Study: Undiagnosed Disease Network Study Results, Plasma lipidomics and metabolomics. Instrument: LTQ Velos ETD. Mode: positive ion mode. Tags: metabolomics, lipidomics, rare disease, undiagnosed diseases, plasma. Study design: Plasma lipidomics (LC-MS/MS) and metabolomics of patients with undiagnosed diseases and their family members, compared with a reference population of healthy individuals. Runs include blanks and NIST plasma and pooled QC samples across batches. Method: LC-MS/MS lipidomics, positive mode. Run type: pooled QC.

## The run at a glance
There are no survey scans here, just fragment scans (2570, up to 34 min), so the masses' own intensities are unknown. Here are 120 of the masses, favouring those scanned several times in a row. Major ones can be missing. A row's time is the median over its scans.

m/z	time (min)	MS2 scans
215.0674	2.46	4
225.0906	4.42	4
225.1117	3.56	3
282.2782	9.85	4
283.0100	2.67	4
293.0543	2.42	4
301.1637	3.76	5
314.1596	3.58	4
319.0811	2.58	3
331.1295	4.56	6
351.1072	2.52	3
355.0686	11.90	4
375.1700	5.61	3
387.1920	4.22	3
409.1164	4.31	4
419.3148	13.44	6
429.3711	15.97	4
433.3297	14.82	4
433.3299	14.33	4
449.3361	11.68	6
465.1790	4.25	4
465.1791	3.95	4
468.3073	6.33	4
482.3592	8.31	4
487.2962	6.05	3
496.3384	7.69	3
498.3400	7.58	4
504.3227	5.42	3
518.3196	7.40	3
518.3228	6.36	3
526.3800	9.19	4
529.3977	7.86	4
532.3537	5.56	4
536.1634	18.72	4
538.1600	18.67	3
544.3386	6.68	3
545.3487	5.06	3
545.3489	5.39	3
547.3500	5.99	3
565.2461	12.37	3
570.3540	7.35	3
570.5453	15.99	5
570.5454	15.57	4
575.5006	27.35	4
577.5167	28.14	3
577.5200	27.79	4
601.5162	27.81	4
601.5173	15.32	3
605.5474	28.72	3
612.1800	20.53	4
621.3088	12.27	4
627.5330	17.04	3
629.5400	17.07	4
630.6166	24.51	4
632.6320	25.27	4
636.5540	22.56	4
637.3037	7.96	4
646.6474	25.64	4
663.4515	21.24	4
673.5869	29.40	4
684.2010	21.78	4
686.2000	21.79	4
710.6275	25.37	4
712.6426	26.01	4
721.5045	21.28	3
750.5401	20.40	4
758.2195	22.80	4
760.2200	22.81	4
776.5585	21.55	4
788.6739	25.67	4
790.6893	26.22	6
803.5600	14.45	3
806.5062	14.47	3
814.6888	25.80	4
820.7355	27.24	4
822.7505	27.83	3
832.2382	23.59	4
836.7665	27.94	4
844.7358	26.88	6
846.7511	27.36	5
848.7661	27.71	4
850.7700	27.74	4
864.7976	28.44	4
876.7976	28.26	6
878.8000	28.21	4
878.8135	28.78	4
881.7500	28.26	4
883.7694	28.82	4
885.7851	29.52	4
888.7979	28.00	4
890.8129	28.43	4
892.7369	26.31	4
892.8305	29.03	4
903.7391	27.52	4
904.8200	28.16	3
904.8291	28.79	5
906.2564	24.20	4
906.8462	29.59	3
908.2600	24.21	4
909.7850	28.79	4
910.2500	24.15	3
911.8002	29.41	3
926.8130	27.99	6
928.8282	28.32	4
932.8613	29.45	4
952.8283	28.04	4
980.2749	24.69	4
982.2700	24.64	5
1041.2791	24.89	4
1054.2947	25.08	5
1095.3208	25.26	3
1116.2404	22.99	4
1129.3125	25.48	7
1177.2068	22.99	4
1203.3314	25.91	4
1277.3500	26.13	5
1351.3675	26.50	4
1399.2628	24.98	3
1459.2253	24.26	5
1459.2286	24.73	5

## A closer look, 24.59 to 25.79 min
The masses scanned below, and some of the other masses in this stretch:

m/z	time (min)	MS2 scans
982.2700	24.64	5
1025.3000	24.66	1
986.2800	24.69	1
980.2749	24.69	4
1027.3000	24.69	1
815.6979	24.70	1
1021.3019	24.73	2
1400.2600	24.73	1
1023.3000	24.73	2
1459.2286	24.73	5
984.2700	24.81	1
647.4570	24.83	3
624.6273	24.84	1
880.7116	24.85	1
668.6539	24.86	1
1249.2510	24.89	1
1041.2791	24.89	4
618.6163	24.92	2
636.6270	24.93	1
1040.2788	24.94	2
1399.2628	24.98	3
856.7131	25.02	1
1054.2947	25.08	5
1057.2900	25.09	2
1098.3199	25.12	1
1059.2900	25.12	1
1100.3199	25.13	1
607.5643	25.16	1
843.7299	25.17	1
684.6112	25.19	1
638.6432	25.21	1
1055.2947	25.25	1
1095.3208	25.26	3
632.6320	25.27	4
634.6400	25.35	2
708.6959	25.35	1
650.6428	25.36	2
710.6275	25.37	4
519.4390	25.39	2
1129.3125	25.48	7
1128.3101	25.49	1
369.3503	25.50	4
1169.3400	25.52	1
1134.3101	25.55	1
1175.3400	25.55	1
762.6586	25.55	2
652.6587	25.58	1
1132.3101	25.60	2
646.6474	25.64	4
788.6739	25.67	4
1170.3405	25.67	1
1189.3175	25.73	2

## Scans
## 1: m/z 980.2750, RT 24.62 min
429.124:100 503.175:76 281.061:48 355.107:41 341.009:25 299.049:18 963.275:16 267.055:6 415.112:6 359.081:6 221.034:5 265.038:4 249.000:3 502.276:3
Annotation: Reads as siloxane background ion. A better scan would help confirm this.

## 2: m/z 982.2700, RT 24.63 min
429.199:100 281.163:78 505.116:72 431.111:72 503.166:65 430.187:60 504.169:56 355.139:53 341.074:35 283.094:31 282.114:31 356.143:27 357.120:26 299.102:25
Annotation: Reads as siloxane background ion. A better scan would help confirm this.

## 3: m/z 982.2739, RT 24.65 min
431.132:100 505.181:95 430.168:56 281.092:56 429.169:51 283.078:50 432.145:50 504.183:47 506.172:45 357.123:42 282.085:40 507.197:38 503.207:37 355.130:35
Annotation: Tentative composition C43H52NO25+. A better scan would help confirm this.

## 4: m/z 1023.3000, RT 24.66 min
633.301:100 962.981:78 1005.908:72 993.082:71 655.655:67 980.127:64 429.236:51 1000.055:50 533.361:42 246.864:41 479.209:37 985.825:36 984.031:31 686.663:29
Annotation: Tentative composition C45H55N2O25+. This ion alone may not settle the call. Some main peaks are unassigned, so the spectrum may be mixed.

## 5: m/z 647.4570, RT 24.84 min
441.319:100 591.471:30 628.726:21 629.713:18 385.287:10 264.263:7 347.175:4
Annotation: Composition C42H64O3P+; not identified further. A better scan would help confirm this.

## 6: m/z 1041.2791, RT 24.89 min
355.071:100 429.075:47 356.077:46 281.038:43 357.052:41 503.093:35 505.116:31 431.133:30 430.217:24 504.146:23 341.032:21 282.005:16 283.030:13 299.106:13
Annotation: Reads as siloxane background ion. A better scan would help confirm this.

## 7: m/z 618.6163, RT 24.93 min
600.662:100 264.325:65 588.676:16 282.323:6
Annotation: Composition C41H80NO2+; not identified further. A better scan would help confirm this. Some main peaks are unassigned, so the spectrum may be mixed.

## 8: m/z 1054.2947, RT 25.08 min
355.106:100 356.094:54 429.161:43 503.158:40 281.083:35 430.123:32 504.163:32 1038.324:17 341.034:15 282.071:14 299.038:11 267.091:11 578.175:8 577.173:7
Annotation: Reads as siloxane background ion. A better scan would help confirm this.

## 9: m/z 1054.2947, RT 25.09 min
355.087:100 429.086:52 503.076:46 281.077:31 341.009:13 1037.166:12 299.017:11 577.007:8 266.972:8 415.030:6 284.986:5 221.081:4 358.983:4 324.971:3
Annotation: Reads as siloxane background ion. A better scan would help confirm this.

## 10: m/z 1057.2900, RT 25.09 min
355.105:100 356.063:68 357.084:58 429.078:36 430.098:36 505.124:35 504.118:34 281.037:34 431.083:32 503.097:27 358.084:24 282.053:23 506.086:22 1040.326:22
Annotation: Reads as siloxane background ion. A better scan would help confirm this.

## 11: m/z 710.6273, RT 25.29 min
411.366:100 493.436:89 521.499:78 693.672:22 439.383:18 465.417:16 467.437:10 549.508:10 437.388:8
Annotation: Composition C43H84NO6+; not identified further. A better scan would help confirm this.

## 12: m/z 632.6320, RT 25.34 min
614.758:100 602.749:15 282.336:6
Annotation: Composition C42H82NO2+; not identified further. A better scan would help confirm this. Some main peaks are unassigned, so the spectrum may be mixed.

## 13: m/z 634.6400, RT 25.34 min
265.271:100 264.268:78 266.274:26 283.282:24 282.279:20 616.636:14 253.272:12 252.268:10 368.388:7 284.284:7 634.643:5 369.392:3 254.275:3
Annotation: Tentative composition C42H82NO2+. The selected precursor is its M+2 isotope peak.

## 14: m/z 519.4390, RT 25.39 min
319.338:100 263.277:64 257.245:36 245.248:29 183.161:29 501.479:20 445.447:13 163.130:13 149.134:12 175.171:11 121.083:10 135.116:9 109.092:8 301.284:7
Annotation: Composition C33H59O4+; not identified further. A better scan would help confirm this.

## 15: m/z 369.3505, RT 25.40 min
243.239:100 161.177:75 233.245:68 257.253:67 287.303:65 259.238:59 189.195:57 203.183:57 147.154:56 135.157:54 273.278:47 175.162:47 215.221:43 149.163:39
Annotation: Composition C27H45+; not identified further. A better scan would help confirm this. Some main peaks are unassigned, so the spectrum may be mixed.

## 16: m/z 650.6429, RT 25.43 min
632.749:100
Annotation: Tentative composition C42H84NO3+. Some main peaks are unassigned, so the spectrum may be mixed.

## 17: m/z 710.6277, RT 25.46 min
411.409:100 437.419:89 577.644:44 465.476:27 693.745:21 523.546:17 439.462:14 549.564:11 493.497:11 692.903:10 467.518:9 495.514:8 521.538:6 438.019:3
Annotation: Composition C43H84NO6+; not identified further. A better scan would help confirm this.

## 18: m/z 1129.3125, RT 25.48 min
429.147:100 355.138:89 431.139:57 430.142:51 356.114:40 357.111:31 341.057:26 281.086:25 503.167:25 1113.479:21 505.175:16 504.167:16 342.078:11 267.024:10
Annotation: Reads as siloxane background ion. A better scan would help confirm this.

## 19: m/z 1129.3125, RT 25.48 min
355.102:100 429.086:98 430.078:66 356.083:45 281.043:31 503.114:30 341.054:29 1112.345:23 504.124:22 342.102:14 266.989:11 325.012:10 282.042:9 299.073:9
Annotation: Reads as siloxane background ion. A better scan would help confirm this.

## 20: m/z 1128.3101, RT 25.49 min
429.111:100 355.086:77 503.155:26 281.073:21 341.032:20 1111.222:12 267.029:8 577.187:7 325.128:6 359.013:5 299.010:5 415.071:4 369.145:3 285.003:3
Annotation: Reads as siloxane background ion. A better scan would help confirm this.

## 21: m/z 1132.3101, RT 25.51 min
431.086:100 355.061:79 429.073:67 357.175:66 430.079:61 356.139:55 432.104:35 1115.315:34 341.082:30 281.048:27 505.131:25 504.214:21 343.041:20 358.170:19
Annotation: Reads as siloxane background ion. A better scan would help confirm this.

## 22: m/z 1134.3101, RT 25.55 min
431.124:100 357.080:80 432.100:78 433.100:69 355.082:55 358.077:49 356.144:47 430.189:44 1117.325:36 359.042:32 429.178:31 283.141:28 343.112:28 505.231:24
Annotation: Reads as siloxane background ion. A better scan would help confirm this.

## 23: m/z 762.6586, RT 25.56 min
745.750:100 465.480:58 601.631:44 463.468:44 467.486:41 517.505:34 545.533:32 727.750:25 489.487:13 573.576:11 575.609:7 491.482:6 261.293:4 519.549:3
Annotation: Tentative composition C47H88NO6+. A better scan would help confirm this.

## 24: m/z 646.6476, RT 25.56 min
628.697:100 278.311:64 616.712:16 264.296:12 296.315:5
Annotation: Reads as inorganic or metal-containing ion.

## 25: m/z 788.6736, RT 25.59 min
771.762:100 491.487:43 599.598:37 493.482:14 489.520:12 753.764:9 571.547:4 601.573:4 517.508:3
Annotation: Composition C49H90NO6+; not identified further. A better scan would help confirm this.

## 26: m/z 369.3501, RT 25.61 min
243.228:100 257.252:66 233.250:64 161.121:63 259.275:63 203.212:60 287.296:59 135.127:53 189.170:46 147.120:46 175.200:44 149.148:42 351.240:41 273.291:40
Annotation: Composition C27H45+; not identified further. A better scan would help confirm this. Some main peaks are unassigned, so the spectrum may be mixed.

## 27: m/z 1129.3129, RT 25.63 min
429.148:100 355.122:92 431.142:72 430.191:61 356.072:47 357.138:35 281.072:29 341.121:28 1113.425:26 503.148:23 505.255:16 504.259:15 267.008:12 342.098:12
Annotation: Reads as siloxane background ion. A better scan would help confirm this.

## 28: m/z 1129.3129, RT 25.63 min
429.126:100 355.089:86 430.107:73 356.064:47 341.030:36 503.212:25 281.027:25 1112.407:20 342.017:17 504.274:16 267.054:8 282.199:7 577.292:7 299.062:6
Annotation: Reads as siloxane background ion. A better scan would help confirm this.

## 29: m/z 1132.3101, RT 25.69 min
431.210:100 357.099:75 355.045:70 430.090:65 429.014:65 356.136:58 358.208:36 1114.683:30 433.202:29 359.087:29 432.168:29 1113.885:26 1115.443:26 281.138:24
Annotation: Reads as siloxane background ion. A better scan would help confirm this.

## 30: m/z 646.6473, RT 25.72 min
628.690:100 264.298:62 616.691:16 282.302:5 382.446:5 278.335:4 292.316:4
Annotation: Composition C43H84NO2+; not identified further. A better scan would help confirm this. Some main peaks are unassigned, so the spectrum may be mixed.

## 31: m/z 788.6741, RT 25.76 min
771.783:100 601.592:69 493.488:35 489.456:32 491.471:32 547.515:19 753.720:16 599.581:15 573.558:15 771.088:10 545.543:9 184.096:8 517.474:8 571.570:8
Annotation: Fragment formulas: 601.592 C41H77O2+, 573.558 C39H73O2+. Tentative composition C49H90NO6+.

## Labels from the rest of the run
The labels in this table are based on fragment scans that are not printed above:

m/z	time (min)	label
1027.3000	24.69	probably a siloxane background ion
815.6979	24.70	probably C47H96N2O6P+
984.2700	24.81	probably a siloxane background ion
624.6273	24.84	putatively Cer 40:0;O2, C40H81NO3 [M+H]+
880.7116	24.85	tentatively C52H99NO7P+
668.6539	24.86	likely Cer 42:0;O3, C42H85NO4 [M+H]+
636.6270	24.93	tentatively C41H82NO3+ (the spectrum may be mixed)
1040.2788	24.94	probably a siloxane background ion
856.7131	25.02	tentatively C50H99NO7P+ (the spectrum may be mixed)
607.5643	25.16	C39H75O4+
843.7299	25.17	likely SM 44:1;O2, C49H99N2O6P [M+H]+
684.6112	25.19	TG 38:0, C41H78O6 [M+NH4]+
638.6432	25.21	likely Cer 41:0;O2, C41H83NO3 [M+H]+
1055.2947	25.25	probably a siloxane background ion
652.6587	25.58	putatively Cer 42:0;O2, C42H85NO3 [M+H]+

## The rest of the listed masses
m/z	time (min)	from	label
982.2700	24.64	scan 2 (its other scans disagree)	probably a siloxane background ion
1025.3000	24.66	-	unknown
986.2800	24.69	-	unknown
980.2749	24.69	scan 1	probably a siloxane background ion
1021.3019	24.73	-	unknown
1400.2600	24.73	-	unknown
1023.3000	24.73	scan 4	tentatively C45H55N2O25+ (the spectrum may be mixed)
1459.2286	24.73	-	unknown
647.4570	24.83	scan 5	probably C42H64O3P+
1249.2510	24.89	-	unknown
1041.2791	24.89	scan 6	probably a siloxane background ion
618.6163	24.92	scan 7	probably C41H80NO2+ (the spectrum may be mixed)
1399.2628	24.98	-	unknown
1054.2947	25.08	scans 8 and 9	probably a siloxane background ion
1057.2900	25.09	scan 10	probably a siloxane background ion
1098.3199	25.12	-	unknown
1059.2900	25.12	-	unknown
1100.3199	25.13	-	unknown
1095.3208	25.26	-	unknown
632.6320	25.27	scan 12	probably C42H82NO2+ (the spectrum may be mixed)
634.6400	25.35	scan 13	perhaps an isotope peak of C42H82NO2+
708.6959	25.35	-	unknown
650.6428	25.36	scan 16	tentatively C42H84NO3+ (the spectrum may be mixed)
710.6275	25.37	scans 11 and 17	probably C43H84NO6+
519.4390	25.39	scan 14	probably C33H59O4+
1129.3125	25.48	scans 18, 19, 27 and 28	probably a siloxane background ion
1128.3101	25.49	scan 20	probably a siloxane background ion
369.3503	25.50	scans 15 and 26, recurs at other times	probably C27H45+ (the spectrum may be mixed) (perhaps background, or a peak's tail)
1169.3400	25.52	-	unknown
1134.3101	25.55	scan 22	probably a siloxane background ion
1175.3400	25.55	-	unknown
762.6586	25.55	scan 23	tentatively C47H88NO6+
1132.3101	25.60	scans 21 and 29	probably a siloxane background ion
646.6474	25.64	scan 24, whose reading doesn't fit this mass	unknown
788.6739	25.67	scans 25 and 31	probably C49H90NO6+
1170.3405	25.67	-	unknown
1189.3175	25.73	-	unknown